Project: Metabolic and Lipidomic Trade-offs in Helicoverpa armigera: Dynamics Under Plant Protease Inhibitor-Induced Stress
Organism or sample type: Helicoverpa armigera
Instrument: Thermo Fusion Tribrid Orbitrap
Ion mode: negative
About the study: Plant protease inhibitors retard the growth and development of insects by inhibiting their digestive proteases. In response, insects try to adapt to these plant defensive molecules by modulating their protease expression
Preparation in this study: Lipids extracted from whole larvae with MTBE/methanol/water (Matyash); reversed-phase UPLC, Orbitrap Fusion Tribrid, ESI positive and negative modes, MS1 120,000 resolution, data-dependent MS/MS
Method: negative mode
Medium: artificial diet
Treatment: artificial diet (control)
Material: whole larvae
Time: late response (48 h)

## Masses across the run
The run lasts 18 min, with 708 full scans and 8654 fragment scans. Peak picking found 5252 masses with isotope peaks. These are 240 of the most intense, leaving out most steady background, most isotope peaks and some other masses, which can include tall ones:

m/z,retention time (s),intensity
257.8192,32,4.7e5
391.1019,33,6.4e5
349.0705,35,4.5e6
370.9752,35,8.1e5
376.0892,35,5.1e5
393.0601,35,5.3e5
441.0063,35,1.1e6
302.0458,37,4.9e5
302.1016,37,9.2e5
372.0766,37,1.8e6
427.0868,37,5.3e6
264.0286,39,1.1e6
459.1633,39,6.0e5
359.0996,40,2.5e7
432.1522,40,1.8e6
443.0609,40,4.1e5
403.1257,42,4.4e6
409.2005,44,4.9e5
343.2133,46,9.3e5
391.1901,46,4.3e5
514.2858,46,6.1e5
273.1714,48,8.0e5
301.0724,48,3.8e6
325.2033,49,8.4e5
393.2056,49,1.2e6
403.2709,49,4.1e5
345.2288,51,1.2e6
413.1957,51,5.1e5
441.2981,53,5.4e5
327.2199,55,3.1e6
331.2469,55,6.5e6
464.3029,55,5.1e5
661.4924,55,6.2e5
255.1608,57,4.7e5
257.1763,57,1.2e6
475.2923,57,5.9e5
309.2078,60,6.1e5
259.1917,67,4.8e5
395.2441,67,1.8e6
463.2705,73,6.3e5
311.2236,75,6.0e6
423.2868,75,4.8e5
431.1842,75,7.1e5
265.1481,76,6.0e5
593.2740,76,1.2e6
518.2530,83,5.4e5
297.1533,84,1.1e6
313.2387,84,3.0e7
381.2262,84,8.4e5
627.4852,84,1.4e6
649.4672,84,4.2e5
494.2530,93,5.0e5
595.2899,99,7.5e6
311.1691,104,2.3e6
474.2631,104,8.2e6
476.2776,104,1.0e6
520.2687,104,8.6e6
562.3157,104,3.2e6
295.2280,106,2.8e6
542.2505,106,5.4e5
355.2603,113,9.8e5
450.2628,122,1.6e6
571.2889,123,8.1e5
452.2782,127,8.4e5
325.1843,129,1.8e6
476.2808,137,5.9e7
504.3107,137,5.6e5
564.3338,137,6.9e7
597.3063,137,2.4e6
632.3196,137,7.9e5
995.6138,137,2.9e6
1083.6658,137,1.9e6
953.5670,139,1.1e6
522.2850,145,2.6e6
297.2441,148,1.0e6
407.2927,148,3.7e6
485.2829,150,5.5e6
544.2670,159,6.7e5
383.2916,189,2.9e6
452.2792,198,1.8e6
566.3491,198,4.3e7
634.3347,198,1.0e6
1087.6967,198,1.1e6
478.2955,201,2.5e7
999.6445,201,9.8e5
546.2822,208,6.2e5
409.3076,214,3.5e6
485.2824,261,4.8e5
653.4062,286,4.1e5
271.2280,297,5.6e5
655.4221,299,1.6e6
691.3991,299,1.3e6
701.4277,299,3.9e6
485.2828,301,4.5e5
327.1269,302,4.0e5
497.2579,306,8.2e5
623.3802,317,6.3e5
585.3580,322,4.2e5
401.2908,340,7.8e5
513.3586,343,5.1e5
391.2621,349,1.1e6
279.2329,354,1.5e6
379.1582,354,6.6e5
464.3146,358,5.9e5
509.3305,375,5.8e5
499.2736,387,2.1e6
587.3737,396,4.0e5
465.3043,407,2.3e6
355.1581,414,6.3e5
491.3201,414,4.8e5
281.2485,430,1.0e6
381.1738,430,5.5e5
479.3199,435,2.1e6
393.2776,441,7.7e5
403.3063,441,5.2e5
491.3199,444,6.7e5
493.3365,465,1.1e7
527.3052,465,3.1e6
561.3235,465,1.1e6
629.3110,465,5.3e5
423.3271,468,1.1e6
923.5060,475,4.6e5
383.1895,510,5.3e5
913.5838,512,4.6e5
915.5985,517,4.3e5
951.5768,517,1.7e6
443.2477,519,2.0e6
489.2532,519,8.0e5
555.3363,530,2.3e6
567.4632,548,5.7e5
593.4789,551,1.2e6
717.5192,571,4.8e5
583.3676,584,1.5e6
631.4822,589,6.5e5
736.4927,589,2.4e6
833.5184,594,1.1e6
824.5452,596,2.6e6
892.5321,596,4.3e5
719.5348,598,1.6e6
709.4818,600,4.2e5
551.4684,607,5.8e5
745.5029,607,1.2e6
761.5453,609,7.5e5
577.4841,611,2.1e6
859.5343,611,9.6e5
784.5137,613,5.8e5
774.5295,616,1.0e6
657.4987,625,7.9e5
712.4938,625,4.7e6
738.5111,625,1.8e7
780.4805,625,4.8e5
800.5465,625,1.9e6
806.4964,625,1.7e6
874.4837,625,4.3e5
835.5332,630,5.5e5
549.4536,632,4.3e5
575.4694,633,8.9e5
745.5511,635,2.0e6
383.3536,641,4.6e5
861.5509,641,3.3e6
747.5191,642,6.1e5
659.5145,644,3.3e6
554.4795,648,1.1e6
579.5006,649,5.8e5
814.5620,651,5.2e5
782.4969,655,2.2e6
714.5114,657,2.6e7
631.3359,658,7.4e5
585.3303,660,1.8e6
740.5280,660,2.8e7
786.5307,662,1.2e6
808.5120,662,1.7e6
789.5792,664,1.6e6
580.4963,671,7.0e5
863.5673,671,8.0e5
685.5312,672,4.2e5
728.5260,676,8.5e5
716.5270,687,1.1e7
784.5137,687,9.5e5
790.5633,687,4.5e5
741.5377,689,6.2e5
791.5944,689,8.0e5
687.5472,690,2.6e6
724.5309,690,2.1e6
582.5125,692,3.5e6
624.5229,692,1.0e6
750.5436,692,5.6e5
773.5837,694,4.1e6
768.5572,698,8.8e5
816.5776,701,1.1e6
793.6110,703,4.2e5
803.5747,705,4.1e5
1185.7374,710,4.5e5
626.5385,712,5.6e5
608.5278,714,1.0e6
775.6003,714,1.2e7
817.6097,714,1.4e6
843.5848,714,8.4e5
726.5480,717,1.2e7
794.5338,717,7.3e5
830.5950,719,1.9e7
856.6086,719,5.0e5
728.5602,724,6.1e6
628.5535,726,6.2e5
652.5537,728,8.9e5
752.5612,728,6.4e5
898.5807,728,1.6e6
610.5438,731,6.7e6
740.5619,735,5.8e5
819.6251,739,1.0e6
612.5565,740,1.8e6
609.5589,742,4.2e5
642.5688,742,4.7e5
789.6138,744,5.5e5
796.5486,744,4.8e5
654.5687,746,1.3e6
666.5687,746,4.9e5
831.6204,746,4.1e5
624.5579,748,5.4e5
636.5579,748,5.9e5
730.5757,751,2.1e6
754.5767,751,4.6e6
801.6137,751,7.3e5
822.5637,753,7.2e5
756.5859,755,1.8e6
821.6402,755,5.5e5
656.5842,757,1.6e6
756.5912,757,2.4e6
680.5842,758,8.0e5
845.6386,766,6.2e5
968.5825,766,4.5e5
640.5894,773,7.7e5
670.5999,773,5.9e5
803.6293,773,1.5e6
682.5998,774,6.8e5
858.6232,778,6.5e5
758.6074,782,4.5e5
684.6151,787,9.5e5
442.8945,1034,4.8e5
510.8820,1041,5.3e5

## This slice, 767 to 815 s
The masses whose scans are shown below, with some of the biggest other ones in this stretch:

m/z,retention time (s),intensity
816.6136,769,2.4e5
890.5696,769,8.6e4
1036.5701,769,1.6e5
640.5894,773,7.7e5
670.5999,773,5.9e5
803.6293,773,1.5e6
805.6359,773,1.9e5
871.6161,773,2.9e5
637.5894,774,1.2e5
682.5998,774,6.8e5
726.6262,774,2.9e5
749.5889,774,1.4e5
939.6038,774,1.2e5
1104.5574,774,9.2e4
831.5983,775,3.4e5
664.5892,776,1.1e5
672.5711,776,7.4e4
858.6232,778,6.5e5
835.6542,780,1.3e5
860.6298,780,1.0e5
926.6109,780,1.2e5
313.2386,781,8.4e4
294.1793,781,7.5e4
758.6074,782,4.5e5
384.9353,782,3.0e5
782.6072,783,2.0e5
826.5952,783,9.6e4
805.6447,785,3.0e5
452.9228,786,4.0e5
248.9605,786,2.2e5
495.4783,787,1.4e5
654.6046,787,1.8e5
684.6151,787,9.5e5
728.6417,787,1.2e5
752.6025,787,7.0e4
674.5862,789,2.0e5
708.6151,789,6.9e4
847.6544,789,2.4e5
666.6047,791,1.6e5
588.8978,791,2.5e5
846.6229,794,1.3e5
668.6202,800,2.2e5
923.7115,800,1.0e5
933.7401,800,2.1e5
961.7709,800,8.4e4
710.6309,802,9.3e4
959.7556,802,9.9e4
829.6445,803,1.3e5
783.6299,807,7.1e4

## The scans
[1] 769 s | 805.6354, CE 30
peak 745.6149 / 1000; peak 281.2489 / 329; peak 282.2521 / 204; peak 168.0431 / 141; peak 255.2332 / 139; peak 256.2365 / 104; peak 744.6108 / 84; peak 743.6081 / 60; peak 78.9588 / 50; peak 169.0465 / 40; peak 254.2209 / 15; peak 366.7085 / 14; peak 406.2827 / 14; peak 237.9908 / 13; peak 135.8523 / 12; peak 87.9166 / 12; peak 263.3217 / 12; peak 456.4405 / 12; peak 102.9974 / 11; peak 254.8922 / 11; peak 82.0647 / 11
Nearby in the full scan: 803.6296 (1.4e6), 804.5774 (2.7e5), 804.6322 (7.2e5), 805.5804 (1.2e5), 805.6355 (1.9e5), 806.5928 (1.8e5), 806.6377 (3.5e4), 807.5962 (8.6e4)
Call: Likely the lipid SM 38:1;O2 (C43H87N2O6P, [M+HCOO]-). The selected precursor is its M+2 isotope peak. Estimated probability 0.84.

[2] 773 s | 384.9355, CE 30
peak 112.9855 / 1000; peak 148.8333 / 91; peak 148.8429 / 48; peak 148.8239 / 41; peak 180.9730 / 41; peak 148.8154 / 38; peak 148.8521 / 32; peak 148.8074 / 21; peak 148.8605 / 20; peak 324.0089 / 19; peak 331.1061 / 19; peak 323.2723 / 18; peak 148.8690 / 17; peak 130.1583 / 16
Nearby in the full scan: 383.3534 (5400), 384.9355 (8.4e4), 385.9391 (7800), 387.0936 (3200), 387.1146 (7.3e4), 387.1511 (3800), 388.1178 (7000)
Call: Likely inorganic or metal-containing ion. Estimated probability 0.80.

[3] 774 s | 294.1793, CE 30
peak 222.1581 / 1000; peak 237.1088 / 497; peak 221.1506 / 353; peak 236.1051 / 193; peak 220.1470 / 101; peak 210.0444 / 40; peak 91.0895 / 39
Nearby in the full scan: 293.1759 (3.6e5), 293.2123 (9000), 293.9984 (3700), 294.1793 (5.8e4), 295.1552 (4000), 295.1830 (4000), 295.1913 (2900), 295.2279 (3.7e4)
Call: Composition C17H25O4-; not identified further. The selected precursor is its M+1 isotope peak.

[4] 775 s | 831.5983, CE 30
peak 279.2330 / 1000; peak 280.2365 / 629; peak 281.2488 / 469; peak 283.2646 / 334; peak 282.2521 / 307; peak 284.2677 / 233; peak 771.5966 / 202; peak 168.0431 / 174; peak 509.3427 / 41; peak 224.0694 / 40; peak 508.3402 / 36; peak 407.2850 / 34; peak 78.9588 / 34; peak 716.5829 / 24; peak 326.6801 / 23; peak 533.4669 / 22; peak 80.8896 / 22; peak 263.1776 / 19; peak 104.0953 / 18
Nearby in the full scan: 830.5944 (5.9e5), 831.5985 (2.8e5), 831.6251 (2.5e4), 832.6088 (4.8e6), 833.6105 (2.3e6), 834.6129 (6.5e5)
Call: Likely the lipid PC 36:2 (C44H84NO8P, [M+HCOO]-). The selected precursor is its M+1 isotope peak. Estimated probability 0.85.

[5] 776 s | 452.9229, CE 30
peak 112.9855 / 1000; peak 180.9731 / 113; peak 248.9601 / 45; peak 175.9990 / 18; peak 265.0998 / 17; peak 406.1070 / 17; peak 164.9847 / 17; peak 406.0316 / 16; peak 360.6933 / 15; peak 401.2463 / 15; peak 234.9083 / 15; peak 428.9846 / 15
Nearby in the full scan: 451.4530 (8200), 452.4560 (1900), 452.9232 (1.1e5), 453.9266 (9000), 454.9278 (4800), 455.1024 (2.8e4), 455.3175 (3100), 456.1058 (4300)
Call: Likely inorganic or metal-containing ion. Estimated probability 0.80.

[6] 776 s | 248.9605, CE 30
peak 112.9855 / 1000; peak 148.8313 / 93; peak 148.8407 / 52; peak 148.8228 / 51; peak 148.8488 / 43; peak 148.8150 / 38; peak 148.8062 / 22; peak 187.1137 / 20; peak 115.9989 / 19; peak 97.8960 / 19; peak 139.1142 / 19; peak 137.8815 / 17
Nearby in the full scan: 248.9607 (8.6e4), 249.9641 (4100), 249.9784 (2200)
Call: Likely inorganic or metal-containing ion. Estimated probability 0.80.

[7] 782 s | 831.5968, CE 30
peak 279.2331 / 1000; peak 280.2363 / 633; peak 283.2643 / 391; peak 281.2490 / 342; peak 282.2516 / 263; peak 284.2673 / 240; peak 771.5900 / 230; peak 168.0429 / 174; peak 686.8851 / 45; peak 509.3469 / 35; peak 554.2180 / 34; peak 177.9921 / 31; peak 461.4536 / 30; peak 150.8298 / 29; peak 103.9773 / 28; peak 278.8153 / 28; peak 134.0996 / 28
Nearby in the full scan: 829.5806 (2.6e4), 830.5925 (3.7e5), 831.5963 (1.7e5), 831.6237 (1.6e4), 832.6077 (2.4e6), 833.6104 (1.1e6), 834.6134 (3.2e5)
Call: Likely the lipid PC 36:2 (C44H84NO8P, [M+HCOO]-). The selected precursor is its M+1 isotope peak. Estimated probability 0.90.

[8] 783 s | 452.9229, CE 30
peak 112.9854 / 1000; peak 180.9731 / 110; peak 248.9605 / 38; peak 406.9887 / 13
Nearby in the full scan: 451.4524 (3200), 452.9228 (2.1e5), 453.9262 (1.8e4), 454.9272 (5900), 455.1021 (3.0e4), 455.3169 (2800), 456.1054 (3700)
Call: Probably not a sample metabolite as such: salt cluster ion, C7H7O14Na6-. Estimated probability 0.96.

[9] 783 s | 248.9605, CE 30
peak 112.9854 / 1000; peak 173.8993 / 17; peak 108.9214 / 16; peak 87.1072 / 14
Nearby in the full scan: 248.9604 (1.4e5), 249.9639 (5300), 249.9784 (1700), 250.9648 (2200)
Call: Likely inorganic or metal-containing ion. Estimated probability 0.65.

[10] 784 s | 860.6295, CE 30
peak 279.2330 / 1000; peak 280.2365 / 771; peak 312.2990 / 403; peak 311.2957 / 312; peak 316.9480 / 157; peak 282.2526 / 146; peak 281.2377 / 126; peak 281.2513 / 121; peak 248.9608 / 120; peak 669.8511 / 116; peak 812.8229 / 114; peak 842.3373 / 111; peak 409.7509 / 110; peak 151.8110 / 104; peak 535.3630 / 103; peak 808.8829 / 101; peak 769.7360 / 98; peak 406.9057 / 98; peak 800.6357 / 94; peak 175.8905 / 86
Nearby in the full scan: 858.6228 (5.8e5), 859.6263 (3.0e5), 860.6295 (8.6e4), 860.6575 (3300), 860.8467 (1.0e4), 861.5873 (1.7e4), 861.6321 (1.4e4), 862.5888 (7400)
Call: Composition C47H89NO10P-; not identified further. The selected precursor is its M+2 isotope peak.

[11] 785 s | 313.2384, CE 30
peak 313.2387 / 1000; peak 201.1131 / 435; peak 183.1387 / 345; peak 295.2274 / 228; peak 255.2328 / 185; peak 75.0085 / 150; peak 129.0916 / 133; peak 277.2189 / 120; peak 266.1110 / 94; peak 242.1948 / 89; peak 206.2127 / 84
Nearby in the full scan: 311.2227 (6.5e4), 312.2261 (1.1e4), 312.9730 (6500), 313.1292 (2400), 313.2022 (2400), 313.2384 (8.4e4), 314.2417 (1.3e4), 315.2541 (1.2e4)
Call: Likely the lipid FA 18:1;O2 (C18H34O4, [M-H]-). Estimated probability 0.77.
Fragment ions: 313.2387 C18H33O4- precursor | 295.2274 C18H31O3- | 277.2189 C18H29O2- | 255.2328 C16H31O2- | 201.1131 C10H17O4- | 183.1387 C11H19O2- | 129.0916 C7H13O2- | 75.0085 C2H3O3-

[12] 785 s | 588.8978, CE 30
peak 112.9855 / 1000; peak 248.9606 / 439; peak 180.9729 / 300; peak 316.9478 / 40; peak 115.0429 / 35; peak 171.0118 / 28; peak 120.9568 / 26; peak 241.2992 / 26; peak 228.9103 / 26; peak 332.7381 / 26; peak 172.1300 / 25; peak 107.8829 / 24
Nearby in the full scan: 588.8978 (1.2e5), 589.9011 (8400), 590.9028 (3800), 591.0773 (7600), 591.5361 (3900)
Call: Likely inorganic or metal-containing ion. Estimated probability 0.80.

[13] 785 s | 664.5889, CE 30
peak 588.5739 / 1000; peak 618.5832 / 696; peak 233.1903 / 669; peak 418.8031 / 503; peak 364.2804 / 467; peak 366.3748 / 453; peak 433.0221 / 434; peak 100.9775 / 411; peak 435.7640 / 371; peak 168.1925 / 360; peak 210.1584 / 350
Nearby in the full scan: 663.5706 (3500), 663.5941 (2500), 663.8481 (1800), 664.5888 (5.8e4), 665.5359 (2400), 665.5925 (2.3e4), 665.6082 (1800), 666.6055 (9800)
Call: Best ion formula, uncertain: C41H78NO5-.

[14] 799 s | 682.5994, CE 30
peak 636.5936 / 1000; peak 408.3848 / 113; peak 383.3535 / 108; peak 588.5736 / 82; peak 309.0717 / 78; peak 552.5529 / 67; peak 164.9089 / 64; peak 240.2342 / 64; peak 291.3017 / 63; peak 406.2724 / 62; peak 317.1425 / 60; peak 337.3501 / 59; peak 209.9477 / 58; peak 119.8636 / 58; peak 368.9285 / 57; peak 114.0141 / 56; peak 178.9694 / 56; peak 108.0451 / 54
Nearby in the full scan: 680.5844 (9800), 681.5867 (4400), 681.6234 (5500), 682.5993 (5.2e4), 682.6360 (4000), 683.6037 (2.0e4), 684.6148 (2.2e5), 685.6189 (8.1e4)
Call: Composition C41H80NO6-; not identified further. Estimated probability 1.00.
Fragment ions: 636.5936 C40H78NO4- | 588.5736 C39H74NO2- | 552.5529 C39H70N- | 408.3848 C26H50NO2- | 383.3535 C24H47O3- | 240.2342 C15H30NO- | 108.0451 C6H6NO-

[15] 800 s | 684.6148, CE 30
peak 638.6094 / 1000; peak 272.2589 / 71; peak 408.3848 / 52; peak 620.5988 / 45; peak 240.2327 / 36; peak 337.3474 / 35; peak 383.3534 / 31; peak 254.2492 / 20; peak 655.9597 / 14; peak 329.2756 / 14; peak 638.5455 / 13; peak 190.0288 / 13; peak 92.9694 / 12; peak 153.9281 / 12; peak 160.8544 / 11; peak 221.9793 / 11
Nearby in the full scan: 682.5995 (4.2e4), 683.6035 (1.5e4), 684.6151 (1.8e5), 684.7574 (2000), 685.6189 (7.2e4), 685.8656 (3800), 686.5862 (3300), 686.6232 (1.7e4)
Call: Composition C41H82NO6-; not identified further. Estimated probability 1.00. Class: Sphingolipids.
Fragment ions: 638.6094 C40H80NO4- | 620.5988 C40H78NO3- | 408.3848 C26H50NO2- | 272.2589 C16H34NO2-

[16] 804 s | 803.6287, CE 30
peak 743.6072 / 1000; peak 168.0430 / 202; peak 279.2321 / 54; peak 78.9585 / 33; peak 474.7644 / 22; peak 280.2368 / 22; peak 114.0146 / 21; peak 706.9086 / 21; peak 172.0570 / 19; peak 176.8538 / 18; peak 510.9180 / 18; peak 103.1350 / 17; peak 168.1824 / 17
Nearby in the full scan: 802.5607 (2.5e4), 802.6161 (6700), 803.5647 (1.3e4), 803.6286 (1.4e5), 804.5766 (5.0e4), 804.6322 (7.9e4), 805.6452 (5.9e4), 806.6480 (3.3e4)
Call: [M+HCOO]- of SM 38:1;O2, C43H87N2O6P (rule-based lipid annotation). Only the total of carbons and double bonds is known.
Fragment ions: 743.6072 C42H84N2O6P- | 279.2321 C18H31O2- | 168.0430 C4H11NO4P-

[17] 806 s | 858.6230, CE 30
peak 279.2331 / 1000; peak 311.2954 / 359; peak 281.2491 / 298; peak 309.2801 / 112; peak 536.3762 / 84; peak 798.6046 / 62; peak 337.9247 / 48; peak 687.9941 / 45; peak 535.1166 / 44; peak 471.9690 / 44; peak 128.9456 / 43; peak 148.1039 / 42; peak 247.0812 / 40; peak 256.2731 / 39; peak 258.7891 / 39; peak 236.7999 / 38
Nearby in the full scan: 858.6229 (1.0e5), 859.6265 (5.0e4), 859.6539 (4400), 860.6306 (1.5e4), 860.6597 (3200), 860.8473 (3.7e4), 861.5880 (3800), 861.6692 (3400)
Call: Lipid: PC 18:2_20:0 (C46H88NO8P, [M+HCOO]-).
Fragment ions: 798.6046 C45H85NO8P- | 311.2954 C20H39O2- | 309.2801 C20H37O2- | 281.2491 C18H33O2- | 279.2331 C18H31O2- | 247.0812 C10H15O7-

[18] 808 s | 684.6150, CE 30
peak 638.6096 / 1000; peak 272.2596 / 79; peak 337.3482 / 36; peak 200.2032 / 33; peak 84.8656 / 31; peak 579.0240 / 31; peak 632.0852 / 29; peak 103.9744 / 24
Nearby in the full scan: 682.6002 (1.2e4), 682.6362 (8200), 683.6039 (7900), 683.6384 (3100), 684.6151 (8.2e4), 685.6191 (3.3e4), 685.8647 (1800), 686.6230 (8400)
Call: Composition C41H82NO6-; not identified further. Estimated probability 1.00. Class: Sphingolipids.
Fragment ions: 638.6096 C40H80NO4- | 272.2596 C16H34NO2-

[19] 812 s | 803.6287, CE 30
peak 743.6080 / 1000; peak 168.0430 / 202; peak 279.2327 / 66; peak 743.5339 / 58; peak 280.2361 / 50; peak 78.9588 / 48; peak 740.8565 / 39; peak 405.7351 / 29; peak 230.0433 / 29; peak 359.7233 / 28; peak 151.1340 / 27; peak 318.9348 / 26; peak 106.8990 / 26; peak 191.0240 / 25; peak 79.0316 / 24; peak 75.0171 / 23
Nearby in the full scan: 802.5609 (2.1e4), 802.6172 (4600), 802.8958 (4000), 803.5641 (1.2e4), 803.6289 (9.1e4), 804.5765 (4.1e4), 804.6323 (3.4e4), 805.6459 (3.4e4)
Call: SM 38:1;O2, C43H87N2O6P, [M+HCOO]-; sphingomyelin by its class-specific fragments.
Fragment ions: 743.6080 C42H84N2O6P- | 279.2327 C18H31O2- | 168.0430 C4H11NO4P- | 78.9588 O3P-

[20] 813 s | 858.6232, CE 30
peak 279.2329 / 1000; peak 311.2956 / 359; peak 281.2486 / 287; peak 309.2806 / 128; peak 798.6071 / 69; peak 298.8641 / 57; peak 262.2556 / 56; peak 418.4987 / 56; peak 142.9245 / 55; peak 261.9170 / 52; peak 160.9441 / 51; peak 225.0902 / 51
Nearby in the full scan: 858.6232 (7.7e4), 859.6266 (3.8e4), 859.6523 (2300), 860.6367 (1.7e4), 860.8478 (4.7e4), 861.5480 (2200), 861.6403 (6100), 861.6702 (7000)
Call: PC 38:2, C46H88NO8P, [M+HCOO]-; phosphatidylcholine by its class-specific fragments.
Fragment ions: 311.2956 C20H39O2- | 309.2806 C20H37O2- | 281.2486 C18H33O2- | 279.2329 C18H31O2- | 262.2556 C18H32N- | 225.0902 C8H18O5P-

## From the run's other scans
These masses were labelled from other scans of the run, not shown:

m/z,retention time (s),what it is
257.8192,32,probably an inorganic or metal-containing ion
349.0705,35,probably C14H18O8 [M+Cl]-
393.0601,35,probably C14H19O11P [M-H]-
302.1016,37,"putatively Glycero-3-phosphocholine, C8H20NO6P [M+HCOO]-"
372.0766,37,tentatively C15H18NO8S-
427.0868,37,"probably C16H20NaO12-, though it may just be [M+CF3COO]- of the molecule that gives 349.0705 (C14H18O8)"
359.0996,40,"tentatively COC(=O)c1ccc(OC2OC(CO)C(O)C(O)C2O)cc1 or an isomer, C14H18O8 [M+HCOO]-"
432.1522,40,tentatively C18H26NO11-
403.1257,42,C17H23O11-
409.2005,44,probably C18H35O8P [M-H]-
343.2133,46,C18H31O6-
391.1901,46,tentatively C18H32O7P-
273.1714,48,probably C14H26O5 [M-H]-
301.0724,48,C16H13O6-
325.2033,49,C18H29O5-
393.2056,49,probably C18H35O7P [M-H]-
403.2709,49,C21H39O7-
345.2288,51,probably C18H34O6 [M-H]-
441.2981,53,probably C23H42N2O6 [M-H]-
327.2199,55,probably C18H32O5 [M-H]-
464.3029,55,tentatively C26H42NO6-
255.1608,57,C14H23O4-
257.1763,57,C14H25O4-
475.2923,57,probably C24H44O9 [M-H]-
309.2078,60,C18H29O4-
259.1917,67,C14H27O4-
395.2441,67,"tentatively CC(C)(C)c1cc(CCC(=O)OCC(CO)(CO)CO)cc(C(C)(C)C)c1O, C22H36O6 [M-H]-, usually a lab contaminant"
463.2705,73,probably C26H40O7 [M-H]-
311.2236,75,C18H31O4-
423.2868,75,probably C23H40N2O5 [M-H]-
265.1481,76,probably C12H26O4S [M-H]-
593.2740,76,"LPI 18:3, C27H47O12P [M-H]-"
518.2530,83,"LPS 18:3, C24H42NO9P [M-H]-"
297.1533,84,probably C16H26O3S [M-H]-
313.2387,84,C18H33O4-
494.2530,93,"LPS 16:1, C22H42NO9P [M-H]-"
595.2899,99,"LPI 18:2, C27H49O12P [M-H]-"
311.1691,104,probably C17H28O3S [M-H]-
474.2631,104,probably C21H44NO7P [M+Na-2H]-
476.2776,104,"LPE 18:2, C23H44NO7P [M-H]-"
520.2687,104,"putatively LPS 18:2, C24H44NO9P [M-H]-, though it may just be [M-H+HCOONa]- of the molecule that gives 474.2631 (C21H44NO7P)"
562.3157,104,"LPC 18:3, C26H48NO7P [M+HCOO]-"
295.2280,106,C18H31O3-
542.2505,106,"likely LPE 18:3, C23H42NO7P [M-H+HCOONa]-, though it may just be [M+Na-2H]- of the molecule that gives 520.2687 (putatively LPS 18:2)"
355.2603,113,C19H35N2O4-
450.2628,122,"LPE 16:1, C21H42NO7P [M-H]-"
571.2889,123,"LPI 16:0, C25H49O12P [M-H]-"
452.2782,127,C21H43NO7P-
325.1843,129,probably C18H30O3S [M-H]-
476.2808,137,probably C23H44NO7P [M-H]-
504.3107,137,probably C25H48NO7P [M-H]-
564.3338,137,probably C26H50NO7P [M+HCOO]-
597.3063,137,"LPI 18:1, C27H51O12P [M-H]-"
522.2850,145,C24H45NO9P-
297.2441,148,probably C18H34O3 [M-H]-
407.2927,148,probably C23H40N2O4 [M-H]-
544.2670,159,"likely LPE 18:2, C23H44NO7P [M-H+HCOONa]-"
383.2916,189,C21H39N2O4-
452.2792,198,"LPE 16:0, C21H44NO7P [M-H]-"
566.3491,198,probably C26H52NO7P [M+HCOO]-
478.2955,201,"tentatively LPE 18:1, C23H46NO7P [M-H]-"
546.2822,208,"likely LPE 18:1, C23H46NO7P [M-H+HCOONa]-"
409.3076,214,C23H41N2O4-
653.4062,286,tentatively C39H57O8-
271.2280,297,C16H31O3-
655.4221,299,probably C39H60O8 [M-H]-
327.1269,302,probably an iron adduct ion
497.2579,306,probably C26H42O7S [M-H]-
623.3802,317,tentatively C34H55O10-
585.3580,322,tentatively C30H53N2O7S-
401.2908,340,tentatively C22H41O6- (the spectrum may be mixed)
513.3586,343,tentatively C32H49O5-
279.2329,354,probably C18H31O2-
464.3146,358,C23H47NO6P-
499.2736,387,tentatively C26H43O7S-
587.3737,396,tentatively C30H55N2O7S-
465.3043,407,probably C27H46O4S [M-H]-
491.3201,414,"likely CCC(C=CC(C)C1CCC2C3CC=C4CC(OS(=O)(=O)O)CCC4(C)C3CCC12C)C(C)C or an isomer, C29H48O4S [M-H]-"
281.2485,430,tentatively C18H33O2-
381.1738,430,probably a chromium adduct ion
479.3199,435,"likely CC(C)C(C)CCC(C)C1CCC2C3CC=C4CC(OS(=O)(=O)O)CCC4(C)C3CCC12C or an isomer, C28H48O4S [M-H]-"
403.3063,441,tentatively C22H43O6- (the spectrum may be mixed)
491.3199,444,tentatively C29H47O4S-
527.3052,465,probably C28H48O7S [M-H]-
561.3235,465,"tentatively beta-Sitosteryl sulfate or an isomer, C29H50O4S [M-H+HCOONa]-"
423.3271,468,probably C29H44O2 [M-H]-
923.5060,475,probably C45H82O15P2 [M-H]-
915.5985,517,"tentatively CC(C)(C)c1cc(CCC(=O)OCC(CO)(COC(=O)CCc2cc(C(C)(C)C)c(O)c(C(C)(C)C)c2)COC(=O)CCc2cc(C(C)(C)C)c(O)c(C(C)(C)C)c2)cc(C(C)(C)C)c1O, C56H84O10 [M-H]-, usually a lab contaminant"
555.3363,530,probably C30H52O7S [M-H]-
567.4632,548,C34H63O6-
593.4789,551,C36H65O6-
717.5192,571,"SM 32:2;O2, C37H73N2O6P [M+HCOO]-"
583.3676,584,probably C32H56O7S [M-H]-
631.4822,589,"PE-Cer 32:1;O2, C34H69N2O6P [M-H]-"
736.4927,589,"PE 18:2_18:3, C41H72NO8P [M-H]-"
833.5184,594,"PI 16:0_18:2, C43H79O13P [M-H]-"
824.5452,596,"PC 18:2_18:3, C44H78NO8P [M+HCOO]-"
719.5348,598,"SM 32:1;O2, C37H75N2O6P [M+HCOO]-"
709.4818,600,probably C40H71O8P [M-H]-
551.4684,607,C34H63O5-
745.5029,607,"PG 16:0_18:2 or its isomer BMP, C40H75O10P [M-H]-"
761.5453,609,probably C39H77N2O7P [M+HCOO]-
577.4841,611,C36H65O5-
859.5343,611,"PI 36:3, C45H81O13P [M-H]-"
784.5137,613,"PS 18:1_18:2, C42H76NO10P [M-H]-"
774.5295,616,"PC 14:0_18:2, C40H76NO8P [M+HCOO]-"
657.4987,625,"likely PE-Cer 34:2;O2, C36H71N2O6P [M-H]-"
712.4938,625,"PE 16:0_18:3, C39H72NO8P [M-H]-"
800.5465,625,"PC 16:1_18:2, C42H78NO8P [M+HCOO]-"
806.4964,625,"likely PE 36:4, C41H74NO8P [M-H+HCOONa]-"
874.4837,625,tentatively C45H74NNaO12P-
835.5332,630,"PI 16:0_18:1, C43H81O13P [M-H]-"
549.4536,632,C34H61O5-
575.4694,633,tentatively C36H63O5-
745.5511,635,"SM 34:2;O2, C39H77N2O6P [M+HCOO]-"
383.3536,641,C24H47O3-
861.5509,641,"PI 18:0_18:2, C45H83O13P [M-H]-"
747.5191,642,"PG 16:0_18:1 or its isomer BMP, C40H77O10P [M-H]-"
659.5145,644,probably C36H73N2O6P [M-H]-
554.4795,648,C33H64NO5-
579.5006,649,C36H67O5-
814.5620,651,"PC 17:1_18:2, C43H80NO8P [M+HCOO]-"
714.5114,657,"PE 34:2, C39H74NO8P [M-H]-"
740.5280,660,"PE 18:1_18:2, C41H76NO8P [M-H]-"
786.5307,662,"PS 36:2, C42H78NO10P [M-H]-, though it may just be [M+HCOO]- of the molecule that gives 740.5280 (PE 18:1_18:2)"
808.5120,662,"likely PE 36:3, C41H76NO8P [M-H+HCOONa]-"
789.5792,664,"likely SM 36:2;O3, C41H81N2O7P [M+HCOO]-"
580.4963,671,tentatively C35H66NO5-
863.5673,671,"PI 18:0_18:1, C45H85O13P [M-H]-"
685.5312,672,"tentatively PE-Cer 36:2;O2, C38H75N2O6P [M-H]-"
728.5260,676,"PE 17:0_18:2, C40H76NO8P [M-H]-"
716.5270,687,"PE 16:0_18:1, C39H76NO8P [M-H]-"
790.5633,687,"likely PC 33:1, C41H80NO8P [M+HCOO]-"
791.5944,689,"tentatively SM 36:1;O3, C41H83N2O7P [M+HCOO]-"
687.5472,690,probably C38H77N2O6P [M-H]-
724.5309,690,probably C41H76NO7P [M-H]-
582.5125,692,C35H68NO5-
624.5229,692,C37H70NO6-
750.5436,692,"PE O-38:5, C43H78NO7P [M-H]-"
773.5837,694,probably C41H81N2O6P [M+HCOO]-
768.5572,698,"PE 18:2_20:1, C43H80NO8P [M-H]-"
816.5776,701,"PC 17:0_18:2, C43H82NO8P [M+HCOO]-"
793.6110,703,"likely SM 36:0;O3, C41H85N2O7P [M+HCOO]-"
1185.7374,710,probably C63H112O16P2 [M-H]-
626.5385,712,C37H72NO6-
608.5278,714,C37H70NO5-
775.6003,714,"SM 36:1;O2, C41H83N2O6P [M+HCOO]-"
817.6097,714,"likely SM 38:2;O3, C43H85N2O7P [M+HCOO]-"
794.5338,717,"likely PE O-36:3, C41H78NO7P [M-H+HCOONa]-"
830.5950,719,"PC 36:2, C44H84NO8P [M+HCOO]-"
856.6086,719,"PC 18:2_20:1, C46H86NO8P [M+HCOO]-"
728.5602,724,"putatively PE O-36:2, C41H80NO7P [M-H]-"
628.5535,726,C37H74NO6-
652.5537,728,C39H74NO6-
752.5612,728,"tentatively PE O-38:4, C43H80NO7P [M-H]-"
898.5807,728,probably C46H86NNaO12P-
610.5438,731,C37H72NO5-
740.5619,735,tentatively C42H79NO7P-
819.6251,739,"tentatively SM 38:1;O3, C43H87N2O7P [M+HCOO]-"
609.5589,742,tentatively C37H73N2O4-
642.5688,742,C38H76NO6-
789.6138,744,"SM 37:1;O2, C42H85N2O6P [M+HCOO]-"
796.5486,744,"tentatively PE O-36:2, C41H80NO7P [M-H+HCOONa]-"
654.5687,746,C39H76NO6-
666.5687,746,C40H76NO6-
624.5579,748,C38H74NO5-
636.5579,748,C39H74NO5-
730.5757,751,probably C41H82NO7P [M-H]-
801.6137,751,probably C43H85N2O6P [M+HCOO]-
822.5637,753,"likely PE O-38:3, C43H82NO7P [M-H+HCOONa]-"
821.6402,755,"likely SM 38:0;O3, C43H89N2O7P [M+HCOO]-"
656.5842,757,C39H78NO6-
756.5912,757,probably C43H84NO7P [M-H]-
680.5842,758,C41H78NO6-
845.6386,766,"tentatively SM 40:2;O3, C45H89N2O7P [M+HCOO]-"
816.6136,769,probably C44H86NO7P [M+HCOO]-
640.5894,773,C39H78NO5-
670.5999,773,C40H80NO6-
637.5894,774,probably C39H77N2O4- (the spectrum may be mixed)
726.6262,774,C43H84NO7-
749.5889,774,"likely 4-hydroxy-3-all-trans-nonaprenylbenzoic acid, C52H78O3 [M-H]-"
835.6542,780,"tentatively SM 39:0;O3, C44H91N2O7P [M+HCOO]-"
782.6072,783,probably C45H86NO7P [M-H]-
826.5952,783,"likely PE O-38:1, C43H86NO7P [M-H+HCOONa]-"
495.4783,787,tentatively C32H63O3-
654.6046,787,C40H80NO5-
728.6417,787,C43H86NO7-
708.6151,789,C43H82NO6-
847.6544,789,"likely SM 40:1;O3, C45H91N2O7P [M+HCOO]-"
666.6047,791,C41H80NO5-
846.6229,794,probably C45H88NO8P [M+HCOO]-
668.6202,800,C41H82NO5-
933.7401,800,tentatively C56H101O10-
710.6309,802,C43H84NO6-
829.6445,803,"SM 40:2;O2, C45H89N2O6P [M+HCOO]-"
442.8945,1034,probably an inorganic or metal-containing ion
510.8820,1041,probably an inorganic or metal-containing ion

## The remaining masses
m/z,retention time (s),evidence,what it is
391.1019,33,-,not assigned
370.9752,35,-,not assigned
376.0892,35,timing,probably [M+NO3]- of the molecule that gives 349.0705 (C14H18O8)
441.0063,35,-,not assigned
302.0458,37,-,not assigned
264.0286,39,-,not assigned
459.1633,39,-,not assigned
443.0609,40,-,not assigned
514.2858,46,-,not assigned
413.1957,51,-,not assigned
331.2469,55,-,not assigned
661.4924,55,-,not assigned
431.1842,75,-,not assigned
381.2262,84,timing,probably [M-H+HCOONa]- of the molecule that gives 313.2387 (C18H34O4)
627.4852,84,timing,probably [2M-H]- of the molecule that gives 313.2387 (C18H34O4)
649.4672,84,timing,probably [2M+Na-2H]- of the molecule that gives 313.2387 (C18H34O4)
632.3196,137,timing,probably [M+HCOO+HCOONa]- of the molecule that gives 564.3338 (C26H50NO7P)
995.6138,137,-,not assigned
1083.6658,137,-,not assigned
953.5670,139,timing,probably [2M-H]- of the molecule that gives 476.2808 (C23H44NO7P)
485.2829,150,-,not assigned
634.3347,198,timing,probably [M+HCOO+HCOONa]- of the molecule that gives 566.3491 (C26H52NO7P)
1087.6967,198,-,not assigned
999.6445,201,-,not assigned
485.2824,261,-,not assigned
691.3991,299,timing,probably [M+Cl]- of the molecule that gives 655.4221 (C39H60O8)
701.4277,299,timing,probably [M+HCOO]- of the molecule that gives 655.4221 (C39H60O8)
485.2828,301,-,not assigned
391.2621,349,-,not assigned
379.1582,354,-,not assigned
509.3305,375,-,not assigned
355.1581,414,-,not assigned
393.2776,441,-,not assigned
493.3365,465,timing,probably [M-H]- of the molecule that gives 561.3235 (tentatively beta-Sitosteryl sulfate or an isomer)
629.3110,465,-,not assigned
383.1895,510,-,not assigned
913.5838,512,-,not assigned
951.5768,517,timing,"probably [M+Cl]- of the molecule that gives 915.5985 (C56H84O10), usually a lab contaminant"
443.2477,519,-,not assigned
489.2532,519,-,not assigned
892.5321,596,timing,probably [M+HCOO+HCOONa]- of the molecule that gives 824.5452 (PC 18:2_18:3)
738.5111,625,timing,probably [M-H]- of the molecule that gives 806.4964 (likely PE 36:4)
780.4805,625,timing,probably [M-H+HCOONa]- of the molecule that gives 712.4938 (PE 16:0_18:3)
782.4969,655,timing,probably [M-H+HCOONa]- of the molecule that gives 714.5114 (PE 34:2)
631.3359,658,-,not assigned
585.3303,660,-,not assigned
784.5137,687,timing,probably [M-H+HCOONa]- of the molecule that gives 716.5270 (PE 16:0_18:1)
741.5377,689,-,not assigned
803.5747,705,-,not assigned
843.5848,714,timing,probably [M+HCOO+HCOONa]- of the molecule that gives 775.6003 (SM 36:1;O2)
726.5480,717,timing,probably [M-H]- of the molecule that gives 794.5338 (likely PE O-36:3)
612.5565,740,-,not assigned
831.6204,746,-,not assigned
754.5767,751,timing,probably [M-H]- of the molecule that gives 822.5637 (likely PE O-38:3)
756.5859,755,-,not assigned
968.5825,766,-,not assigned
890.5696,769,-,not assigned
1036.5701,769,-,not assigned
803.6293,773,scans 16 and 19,"SM 38:1;O2, C43H87N2O6P [M+HCOO]-"
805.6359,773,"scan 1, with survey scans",probably an isotope peak of 803.6293
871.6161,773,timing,probably [M+HCOO+HCOONa]- of the molecule that gives 803.6293 (SM 38:1;O2)
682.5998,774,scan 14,C41H80NO6-
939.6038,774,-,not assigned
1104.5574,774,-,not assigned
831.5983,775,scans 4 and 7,perhaps an isotope peak of C45H85NO10P-
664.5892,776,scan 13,tentatively C41H78NO5-
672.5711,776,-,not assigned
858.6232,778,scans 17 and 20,"PC 18:2_20:0, C46H88NO8P [M+HCOO]-"
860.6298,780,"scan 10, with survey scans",probably an isotope peak of 858.6232
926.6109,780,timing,probably [M+HCOO+HCOONa]- of the molecule that gives 858.6232 (PC 18:2_20:0)
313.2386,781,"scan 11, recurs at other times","likely FA 18:1;O2, C18H34O4 [M-H]- (perhaps background, or a peak's tail)"
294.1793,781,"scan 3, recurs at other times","perhaps an isotope peak of C17H25O4- (perhaps background, or a peak's tail)"
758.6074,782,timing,probably [M-H]- of the molecule that gives 826.5952 (likely PE O-38:1)
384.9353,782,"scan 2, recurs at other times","probably an inorganic or metal-containing ion (perhaps background, or a peak's tail)"
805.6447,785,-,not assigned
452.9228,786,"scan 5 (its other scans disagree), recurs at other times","probably an inorganic or metal-containing ion (perhaps background, or a peak's tail)"
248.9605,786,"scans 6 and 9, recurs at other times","probably an inorganic or metal-containing ion (perhaps background, or a peak's tail)"
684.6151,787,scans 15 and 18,"C41H82NO6-, which with 674.5862 and 752.6025 fits [M+HCOO]- of C40H81NO4"
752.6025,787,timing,probably [M+HCOO+HCOONa]- of the molecule that gives 684.6151 (C40H81NO4)
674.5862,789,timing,probably [M+Cl]- of the molecule that gives 684.6151 (C40H81NO4)
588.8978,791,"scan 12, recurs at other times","probably an inorganic or metal-containing ion (perhaps background, or a peak's tail)"
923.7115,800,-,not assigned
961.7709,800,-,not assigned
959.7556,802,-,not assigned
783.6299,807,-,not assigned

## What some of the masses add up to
- At 35 s, 2 masses probably come from one molecule, C14H18O8: 349.0705 [M+Cl]- and 376.0892 [M+NO3]-.
- At 84 s, 4 masses probably come from one molecule, C18H34O4: 313.2387 [M-H]-, 381.2262 [M-H+HCOONa]-, 627.4852 [2M-H]- and 649.4672 [2M+Na-2H]-.
- At 137 s, 2 masses probably come from one molecule, C26H50NO7P: 564.3338 [M+HCOO]- and 632.3196 [M+HCOO+HCOONa]-.
- At 137 s, 2 masses probably come from one molecule, C23H44NO7P: 476.2808 [M-H]- and 953.5670 [2M-H]-.
- At 198 s, 2 masses probably come from one molecule, C26H52NO7P: 566.3491 [M+HCOO]- and 634.3347 [M+HCOO+HCOONa]-.
- At 299 s, 3 masses probably come from one molecule, C39H60O8: 655.4221 [M-H]-, 701.4277 [M+HCOO]- and 691.3991 [M+Cl]-.
- At 465 s, 2 masses probably come from one molecule, tentatively beta-Sitosteryl sulfate or an isomer (C29H50O4S): 561.3235 [M-H+HCOONa]- and 493.3365 [M-H]-.
- At 517 s, 2 masses probably come from one molecule, tentatively CC(C)(C)c1cc(CCC(=O)OCC(CO)(COC(=O)CCc2cc(C(C)(C)C)c(O)c(C(C)(C)C)c2)COC(=O)CCc2cc(C(C)(C)C)c(O)c(C(C)(C)C)c2)cc(C(C)(C)C)c1O (C56H84O10), usually a lab contaminant: 915.5985 [M-H]- and 951.5768 [M+Cl]-.
- At 596 s, 2 masses probably come from one molecule, PC 18:2_18:3 (C44H78NO8P): 824.5452 [M+HCOO]- and 892.5321 [M+HCOO+HCOONa]-.
- At 625 s, 2 masses probably come from one molecule, PE 16:0_18:3 (C39H72NO8P): 712.4938 [M-H]- and 780.4805 [M-H+HCOONa]-.
- At 625 s, 2 masses probably come from one molecule, likely PE 36:4 (C41H74NO8P): 806.4964 [M-H+HCOONa]- and 738.5111 [M-H]-.
- At 657 s, 2 masses probably come from one molecule, PE 34:2 (C39H74NO8P): 714.5114 [M-H]- and 782.4969 [M-H+HCOONa]-.
- At 687 s, 2 masses probably come from one molecule, PE 16:0_18:1 (C39H76NO8P): 716.5270 [M-H]- and 784.5137 [M-H+HCOONa]-.
- At 714 s, 2 masses probably come from one molecule, SM 36:1;O2 (C41H83N2O6P): 775.6003 [M+HCOO]- and 843.5848 [M+HCOO+HCOONa]-.
- At 717 s, 2 masses probably come from one molecule, likely PE O-36:3 (C41H78NO7P): 794.5338 [M-H+HCOONa]- and 726.5480 [M-H]-.
- At 753 s, 2 masses probably come from one molecule, likely PE O-38:3 (C43H82NO7P): 822.5637 [M-H+HCOONa]- and 754.5767 [M-H]-.
- At 773 s, 2 masses probably come from one molecule, SM 38:1;O2 (C43H87N2O6P): 803.6293 [M+HCOO]- and 871.6161 [M+HCOO+HCOONa]-.
- At 778 s, 2 masses probably come from one molecule, PC 18:2_20:0 (C46H88NO8P): 858.6232 [M+HCOO]- and 926.6109 [M+HCOO+HCOONa]-.
- At 783 s, 2 masses probably come from one molecule, likely PE O-38:1 (C43H86NO7P): 826.5952 [M-H+HCOONa]- and 758.6074 [M-H]-.
- At 787 s, 3 masses probably come from one molecule, C40H81NO4: 684.6151 [M+HCOO]-, 674.5862 [M+Cl]- and 752.6025 [M+HCOO+HCOONa]-.